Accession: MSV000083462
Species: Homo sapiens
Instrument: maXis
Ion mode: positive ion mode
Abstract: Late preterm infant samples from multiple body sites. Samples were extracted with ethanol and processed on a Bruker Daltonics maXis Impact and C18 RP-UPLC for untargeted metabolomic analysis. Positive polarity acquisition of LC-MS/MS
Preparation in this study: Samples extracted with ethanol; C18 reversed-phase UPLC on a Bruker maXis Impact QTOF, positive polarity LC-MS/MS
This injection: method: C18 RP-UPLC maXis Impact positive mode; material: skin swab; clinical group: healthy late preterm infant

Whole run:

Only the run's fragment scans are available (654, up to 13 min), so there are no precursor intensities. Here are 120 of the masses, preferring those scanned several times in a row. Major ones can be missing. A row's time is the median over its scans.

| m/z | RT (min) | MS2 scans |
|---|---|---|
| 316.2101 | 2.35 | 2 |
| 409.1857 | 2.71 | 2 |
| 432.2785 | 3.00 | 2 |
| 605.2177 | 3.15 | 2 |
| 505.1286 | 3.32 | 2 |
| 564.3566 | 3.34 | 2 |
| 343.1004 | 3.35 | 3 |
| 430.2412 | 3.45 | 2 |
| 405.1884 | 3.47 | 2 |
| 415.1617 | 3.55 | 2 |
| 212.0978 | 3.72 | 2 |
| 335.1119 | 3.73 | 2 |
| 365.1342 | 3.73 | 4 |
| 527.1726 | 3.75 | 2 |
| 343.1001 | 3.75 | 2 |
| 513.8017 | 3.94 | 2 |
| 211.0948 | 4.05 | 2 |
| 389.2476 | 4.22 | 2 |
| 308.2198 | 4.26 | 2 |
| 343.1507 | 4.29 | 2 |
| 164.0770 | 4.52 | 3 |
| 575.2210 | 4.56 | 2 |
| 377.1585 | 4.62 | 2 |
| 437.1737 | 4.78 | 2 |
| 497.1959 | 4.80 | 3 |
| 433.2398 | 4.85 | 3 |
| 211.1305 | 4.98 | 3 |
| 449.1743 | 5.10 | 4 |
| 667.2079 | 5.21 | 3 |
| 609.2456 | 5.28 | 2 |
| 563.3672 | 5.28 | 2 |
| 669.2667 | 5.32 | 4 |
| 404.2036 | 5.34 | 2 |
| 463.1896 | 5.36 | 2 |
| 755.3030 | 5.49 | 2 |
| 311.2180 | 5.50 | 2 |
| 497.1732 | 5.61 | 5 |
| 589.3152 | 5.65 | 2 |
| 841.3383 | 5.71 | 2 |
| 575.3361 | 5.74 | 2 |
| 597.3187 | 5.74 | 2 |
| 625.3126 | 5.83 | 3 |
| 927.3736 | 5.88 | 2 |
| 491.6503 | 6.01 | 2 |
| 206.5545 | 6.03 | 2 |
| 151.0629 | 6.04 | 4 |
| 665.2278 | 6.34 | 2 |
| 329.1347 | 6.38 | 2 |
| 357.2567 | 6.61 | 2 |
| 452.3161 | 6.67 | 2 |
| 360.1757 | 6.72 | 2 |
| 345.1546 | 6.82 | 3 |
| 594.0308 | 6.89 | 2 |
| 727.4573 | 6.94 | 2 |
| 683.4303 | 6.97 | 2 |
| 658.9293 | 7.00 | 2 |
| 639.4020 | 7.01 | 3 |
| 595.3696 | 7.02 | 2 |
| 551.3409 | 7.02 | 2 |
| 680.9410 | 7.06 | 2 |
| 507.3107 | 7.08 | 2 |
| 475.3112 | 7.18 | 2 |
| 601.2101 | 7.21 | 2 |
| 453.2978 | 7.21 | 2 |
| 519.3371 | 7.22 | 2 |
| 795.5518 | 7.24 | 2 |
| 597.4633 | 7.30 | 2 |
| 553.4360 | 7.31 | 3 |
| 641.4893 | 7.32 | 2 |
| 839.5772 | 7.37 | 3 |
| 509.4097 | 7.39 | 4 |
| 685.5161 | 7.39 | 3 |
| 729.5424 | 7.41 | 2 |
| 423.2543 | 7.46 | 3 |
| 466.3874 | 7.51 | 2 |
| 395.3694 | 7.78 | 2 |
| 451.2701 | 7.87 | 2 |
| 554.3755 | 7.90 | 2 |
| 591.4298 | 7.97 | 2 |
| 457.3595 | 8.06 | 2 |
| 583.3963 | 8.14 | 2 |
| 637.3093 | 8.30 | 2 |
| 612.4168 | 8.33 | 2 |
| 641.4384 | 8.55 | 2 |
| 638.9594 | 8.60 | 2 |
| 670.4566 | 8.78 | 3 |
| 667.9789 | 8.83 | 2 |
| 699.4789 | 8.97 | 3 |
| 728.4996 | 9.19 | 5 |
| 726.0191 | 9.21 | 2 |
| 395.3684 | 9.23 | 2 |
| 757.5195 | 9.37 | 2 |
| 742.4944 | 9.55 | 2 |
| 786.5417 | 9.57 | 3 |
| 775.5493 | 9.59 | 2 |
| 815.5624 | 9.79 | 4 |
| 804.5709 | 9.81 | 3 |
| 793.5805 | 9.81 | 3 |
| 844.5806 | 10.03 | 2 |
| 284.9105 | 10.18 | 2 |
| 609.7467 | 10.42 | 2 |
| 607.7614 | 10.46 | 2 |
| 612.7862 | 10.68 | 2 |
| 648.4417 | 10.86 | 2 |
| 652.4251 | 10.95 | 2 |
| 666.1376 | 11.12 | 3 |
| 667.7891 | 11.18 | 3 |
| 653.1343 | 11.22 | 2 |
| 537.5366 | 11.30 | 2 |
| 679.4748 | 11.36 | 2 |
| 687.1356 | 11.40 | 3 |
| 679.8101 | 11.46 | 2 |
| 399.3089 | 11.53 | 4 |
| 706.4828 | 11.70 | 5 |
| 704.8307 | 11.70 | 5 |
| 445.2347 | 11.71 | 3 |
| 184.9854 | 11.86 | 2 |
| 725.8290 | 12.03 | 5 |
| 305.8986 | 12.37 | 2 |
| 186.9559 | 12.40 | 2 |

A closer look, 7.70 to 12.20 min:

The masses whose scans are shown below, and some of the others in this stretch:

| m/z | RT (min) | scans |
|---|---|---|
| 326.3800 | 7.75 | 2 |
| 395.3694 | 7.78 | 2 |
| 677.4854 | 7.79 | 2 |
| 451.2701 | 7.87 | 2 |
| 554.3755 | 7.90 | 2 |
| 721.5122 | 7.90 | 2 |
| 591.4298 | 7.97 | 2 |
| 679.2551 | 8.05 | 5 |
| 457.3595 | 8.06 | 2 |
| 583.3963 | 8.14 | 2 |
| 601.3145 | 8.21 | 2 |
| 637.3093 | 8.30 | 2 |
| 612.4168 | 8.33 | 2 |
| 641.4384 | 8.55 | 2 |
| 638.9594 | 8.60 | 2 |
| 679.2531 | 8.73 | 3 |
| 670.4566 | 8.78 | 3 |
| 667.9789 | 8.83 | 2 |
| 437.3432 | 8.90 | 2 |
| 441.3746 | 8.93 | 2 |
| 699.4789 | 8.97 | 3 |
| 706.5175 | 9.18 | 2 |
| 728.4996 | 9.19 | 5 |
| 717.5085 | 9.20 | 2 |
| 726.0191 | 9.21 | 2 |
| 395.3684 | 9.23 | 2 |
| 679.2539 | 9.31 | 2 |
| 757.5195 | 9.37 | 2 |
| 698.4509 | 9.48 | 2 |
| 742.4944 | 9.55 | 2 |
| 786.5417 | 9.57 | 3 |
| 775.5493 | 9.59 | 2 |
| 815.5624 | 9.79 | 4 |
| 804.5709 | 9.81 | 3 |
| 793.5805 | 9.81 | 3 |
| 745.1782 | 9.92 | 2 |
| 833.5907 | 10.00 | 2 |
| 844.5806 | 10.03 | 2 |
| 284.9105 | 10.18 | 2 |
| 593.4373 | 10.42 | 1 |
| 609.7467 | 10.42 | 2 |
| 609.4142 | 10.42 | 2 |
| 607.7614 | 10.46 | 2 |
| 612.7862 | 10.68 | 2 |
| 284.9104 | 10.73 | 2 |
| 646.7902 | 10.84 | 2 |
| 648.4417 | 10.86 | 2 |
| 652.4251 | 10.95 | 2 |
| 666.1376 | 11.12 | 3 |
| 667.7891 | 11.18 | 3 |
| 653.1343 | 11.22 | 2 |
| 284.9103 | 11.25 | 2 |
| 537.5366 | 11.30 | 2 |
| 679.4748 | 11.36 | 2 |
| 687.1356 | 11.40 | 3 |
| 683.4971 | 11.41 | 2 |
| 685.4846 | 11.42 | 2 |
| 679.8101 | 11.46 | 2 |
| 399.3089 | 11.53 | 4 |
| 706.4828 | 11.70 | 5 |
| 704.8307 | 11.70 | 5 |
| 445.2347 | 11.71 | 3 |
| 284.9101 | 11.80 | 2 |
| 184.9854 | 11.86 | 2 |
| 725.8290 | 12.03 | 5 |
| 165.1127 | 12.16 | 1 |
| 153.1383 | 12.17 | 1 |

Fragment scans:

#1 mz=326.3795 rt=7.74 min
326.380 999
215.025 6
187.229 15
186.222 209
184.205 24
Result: Didecyl-dimethylammonium, CCCCCCCCCC[N+](C)(C)CCCCCCCCCC or a close isomer (C22H48N, [M]+). (p = 0.96). Likely class: Organonitrogen compounds.
Peaks: 184.205 C12H26N+; 186.222 C12H28N+; 326.380 C22H48N+ (precursor)

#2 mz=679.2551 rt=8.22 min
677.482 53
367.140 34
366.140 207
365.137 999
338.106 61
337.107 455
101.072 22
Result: Tentative formulas, best first: C40H39O10+ 0.18.

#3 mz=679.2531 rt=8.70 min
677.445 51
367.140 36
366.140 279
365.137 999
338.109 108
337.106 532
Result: Tentative formulas, best first: C40H39O10+ 0.13.

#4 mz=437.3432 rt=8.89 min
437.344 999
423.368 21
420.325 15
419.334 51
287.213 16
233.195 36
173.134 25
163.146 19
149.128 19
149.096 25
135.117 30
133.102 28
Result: Ion formula probably C30H45O2+. (p = 0.69).
Peaks: 133.102 C10H13+; 135.117 C10H15+; 149.096 C10H13O+; 173.134 C13H17+; 419.334 C30H43O+; 437.344 C30H45O2+ (precursor)
Ranked candidates for C30H44O2 [M+H]+: CC(CCC(=O)c1ccccc1)C1CCC2C3CCC4CC(O)CCC4(C)C3CCC12C 20%; other 80%

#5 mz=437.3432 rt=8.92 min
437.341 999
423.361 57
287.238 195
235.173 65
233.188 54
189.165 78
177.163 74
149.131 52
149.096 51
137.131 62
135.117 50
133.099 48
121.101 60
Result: The ion is C30H45O2+. (p = 0.93).
Peaks: 121.101 C9H13+; 135.117 C10H15+; 137.131 C10H17+; 149.096 C10H13O+; 149.131 C11H17+; 177.163 C13H21+; 189.165 C14H21+; 233.188 C16H25O+; 287.238 C20H31O+; 437.341 C30H45O2+ (precursor)

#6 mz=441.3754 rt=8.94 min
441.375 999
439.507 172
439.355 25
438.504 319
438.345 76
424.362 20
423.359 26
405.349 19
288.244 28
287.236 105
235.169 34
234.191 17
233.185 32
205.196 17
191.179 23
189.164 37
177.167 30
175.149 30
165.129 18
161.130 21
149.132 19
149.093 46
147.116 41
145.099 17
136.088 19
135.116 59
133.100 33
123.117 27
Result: The ion is C30H49O2+.

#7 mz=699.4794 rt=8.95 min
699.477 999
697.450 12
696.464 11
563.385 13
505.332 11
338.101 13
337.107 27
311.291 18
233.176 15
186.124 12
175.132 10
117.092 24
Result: Ion formula probably C38H69NO8P+. What was isolated is the M+1 isotope of that ion. (p = 0.55)

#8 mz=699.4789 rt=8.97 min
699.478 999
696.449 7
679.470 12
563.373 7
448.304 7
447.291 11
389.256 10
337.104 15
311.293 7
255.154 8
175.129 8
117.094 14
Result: Ion formula probably C38H69NO8P+. What was isolated is the M+1 isotope of that ion.

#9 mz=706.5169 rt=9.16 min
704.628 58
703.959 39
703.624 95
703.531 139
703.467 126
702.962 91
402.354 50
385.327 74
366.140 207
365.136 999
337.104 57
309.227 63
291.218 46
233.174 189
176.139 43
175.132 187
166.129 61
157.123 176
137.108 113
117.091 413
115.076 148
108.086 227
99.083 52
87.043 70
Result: Ion formula probably C41H73NO6P+. This ion alone may not settle the call.

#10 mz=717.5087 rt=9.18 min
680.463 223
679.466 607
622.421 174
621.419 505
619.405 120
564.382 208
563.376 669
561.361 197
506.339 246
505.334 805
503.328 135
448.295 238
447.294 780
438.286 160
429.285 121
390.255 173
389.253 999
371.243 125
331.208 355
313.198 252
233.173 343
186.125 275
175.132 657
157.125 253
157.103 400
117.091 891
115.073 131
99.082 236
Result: Tentative formulas, best first: C39H74O9P+ 0.32.

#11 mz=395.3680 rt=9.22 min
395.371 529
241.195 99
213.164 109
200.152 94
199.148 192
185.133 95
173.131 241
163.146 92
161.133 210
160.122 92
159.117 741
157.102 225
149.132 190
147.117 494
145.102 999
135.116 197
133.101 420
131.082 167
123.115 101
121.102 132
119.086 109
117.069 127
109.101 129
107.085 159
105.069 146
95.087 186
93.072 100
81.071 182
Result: Ion formula probably C29H47+. (p = 0.88). Likely class: Steroids and steroid derivatives.
Peaks: 81.071 C6H9+; 93.072 C7H9+; 95.087 C7H11+; 105.069 C8H9+; 107.085 C8H11+; 109.101 C8H13+; 117.069 C9H9+; 119.086 C9H11+; 121.102 C9H13+; 133.101 C10H13+; 135.116 C10H15+; 145.102 C11H13+; 147.117 C11H15+; 149.132 C11H17+; 157.102 C12H13+; 159.117 C12H15+; 161.133 C12H17+; 185.133 C14H17+; 199.148 C15H19+; 213.164 C16H21+; 241.195 C18H25+; 395.371 C29H47+ (precursor)
Ranked candidates: Ikshusterol, CCC(CCC(C)C1CCC2C3C(O)C=C4CC(O)CCC4(C)C3CCC12C)C(C)C as [M+H-2H2O]+ 19%; Stigmast-4-ene-3,6-diol, CCC(CCC(C)C1CCC2C3CC(O)C4=CC(O)CCC4(C)C3CCC12C)C(C)C as [M+H-2H2O]+ 4%; CCC(CCC(C)C1CCC2C3C=CC4=CC=CCC4(C)C3CCC12C)C(C)C as [M+H]+ 4%; other 73%

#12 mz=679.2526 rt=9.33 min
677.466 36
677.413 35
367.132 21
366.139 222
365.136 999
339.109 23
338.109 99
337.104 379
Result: Tentative formulas, best first: C40H39O10+ 0.17.

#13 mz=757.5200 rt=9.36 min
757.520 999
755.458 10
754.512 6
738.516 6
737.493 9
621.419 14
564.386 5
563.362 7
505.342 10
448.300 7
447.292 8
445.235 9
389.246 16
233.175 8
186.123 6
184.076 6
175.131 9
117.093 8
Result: Ion formula probably C42H75N2NaO6P+. This ion alone may not settle the call.

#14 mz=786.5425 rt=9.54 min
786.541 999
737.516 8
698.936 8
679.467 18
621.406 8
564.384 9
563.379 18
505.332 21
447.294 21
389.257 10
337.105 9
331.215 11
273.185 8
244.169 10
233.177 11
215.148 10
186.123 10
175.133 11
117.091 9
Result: Likely the lipid PC O-36:6 (C44H78NO7P, [M+Na]+). This ion alone may not settle the call. (p = 0.73).
Peaks: 117.091 C6H13O2+; 175.133 C9H19O3+; 233.177 C12H25O4+; 786.541 C44H78NNaO7P+ (precursor)

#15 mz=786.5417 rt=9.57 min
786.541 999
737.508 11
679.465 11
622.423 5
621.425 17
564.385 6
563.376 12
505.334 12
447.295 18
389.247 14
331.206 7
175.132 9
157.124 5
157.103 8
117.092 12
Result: Ion formula probably C44H78NNaO7P+. This ion alone may not settle the call. (p = 0.78).
Peaks: 117.092 C6H13O2+; 157.103 C12H13+; 157.124 C9H17O2+; 175.132 C9H19O3+; 786.541 C44H78NNaO7P+ (precursor)

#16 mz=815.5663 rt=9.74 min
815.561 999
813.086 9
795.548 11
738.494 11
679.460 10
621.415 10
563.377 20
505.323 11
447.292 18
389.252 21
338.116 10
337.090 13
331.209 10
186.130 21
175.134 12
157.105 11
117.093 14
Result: Ion formula probably C46H81NaO8P+. This ion alone may not settle the call.

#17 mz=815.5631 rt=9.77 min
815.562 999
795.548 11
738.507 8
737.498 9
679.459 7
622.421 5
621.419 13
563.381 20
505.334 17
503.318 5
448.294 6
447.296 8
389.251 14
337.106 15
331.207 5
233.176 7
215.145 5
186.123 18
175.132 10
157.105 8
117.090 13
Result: Ion formula probably C46H81NaO8P+. This ion alone may not settle the call. (p = 0.63).
Peaks: 117.090 C6H13O2+; 175.132 C9H19O3+; 215.145 C15H19O+; 233.176 C12H25O4+; 503.318 C26H48O7P+; 815.562 C46H81NaO8P+ (precursor)

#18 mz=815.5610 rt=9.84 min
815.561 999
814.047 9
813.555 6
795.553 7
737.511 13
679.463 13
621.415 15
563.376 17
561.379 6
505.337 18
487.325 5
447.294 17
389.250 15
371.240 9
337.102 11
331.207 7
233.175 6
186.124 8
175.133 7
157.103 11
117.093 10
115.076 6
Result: Ion formula probably C46H81NaO8P+. This ion alone may not settle the call. (p = 0.83).
Peaks: 115.076 C6H11O2+; 175.133 C9H19O3+; 233.175 C12H25O4+; 505.337 C28H51NaO4P+; 737.511 C40H75NaO8P+; 815.561 C46H81NaO8P+ (precursor)

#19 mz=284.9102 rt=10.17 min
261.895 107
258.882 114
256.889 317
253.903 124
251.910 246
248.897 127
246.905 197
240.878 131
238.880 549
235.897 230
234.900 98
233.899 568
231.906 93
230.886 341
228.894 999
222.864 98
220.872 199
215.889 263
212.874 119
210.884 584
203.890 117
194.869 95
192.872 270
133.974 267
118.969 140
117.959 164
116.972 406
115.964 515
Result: Likely inorganic or metal-containing ion. (p = 0.80)

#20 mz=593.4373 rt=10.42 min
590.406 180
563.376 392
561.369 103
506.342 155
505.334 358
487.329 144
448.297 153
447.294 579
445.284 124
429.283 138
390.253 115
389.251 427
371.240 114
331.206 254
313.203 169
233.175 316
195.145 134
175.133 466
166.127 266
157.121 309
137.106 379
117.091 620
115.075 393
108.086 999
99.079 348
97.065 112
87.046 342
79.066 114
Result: Fragments with one fitting formula: 87.046 C4H7O2+.

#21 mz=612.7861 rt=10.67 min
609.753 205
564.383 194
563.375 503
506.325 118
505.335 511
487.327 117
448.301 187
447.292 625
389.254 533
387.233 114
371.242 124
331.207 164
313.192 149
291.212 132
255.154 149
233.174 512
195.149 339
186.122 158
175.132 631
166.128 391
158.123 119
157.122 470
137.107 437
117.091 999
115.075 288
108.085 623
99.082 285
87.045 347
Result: Fragments with one fitting formula: 99.082 C6H11O+, 87.045 C4H7O2+.

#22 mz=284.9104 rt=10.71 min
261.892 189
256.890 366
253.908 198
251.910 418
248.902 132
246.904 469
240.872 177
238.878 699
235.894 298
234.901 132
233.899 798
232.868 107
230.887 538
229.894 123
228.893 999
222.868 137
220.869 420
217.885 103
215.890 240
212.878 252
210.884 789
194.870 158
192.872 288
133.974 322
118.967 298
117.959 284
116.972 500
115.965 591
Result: Likely inorganic or metal-containing ion. (p = 0.80)

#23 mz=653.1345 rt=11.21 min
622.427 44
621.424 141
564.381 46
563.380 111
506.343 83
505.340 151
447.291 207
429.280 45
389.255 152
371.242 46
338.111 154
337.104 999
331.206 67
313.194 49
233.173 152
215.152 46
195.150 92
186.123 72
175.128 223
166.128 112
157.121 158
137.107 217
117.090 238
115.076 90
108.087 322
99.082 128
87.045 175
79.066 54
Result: Fragments with one fitting formula: 87.045 C4H7O2+.

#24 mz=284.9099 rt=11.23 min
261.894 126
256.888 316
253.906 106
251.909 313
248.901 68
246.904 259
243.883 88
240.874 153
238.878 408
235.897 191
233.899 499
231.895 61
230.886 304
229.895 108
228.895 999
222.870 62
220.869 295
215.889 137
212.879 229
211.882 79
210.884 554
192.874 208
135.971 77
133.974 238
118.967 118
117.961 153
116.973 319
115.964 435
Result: Likely inorganic or metal-containing ion. (p = 0.80)

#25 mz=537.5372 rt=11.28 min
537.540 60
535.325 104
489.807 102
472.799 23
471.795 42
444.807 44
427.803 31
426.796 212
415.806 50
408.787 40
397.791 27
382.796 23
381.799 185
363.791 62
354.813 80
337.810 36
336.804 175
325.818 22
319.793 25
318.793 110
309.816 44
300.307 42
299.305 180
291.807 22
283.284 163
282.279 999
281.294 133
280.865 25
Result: Tentatively N-[2-(hexadecanoylamino)ethyl]hexadecanamide, CCCCCCCCCCCCCCCC(=O)NCCNC(=O)CCCCCCCCCCCCCCC or a related isomer (C34H68N2O2, [M+H]+). (p = 0.65). Likely class: Fatty Acyls.
Peaks: 281.294 C18H37N2+; 282.279 C18H36NO+; 299.305 C18H39N2O+; 537.540 C34H69N2O2+ (precursor)

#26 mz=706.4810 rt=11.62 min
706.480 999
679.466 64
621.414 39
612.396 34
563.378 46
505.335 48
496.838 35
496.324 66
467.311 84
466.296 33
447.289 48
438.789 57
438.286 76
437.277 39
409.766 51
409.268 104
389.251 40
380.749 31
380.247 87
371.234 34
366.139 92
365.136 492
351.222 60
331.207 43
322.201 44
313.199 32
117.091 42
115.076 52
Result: Tentative formulas, best first: C40H69NO7P+ 0.25. Precursor loses HCN to 679.466.

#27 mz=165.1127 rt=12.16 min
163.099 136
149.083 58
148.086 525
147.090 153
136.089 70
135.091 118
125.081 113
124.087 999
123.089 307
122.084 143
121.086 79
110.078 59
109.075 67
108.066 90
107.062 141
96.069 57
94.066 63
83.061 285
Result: The ion is C8H13N4+. (p = 1.00).
Peaks: 83.061 C4H7N2+; 94.066 C6H8N+; 107.062 C6H7N2+; 109.075 C6H9N2+; 124.087 C6H10N3+; 125.081 C5H9N4+; 136.089 C7H10N3+; 148.086 C8H10N3+; 149.083 C7H9N4+

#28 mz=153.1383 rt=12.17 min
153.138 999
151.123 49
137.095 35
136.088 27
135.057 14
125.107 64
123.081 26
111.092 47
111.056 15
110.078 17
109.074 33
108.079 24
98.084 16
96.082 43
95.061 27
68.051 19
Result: The ion is C9H17N2+. (p = 0.99). Likely class: Azepanes.
Peaks: 68.051 C4H6N+; 95.061 C5H7N2+; 96.082 C6H10N+; 108.079 C7H10N+; 109.074 C6H9N2+; 111.092 C6H11N2+; 125.107 C7H13N2+; 153.138 C9H17N2+ (precursor)

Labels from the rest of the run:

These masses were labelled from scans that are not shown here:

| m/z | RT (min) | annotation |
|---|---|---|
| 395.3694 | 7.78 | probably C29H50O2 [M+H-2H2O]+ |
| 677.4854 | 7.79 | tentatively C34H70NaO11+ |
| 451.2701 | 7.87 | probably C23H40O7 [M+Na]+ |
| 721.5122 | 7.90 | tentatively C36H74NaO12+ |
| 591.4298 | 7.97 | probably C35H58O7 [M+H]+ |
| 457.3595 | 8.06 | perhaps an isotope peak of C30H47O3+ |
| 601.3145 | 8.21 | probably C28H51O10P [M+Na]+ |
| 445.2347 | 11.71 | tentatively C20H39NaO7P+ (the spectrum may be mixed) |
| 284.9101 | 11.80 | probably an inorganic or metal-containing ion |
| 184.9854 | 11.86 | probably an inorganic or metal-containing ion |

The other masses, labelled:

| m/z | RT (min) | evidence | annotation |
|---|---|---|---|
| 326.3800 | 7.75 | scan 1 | Didecyl-dimethylammonium or an isomer, C22H48N [M]+, usually a lab contaminant |
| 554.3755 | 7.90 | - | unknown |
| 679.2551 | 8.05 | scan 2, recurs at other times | unknown (perhaps background, or a peak's tail) |
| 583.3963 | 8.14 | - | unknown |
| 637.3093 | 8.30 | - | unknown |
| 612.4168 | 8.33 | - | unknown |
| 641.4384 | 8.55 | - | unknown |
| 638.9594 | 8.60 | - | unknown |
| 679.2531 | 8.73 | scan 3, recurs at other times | unknown (perhaps background, or a peak's tail) |
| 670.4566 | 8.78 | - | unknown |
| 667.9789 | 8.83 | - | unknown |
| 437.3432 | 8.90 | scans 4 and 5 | tentatively C30H45O2+ |
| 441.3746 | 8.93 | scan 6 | probably C30H49O2+ |
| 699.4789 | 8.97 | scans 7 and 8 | perhaps an isotope peak of C38H69NO8P+ |
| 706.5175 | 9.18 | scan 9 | tentatively C41H73NO6P+ |
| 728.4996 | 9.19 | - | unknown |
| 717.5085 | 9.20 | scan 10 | unknown |
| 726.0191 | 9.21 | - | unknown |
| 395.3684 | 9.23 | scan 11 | tentatively C29H47+ |
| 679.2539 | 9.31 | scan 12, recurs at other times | unknown (perhaps background, or a peak's tail) |
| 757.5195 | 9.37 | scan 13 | tentatively C42H75N2NaO6P+ |
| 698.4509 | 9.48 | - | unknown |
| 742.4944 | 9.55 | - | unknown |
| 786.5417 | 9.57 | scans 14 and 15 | likely PC O-36:6, C44H78NO7P [M+Na]+ |
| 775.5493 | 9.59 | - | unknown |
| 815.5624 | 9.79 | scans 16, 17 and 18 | tentatively C46H81NaO8P+ |
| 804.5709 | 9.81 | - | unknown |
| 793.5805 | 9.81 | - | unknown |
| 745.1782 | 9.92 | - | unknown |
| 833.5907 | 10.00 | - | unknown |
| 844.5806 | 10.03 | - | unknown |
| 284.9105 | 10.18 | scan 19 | probably an inorganic or metal-containing ion |
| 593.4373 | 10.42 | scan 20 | unknown |
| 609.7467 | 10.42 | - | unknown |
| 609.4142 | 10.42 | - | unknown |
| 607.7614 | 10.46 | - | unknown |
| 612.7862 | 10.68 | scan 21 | unknown |
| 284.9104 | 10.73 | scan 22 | probably an inorganic or metal-containing ion |
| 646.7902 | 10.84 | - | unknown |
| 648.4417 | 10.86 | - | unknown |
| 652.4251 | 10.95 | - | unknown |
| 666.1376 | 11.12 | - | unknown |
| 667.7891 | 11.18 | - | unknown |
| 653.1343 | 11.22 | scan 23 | unknown |
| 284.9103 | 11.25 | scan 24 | probably an inorganic or metal-containing ion |
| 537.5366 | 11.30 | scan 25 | tentatively N-[2-(hexadecanoylamino)ethyl]hexadecanamide or an isomer, C34H68N2O2 [M+H]+, usually a lab contaminant |
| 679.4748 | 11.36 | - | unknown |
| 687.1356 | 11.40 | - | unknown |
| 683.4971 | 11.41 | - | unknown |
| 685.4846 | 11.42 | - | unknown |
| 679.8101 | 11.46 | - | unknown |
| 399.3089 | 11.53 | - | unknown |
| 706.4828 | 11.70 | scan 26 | unknown |
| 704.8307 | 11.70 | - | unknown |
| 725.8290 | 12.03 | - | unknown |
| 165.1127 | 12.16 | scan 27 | C8H13N4+ |
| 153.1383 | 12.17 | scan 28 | C9H17N2+ |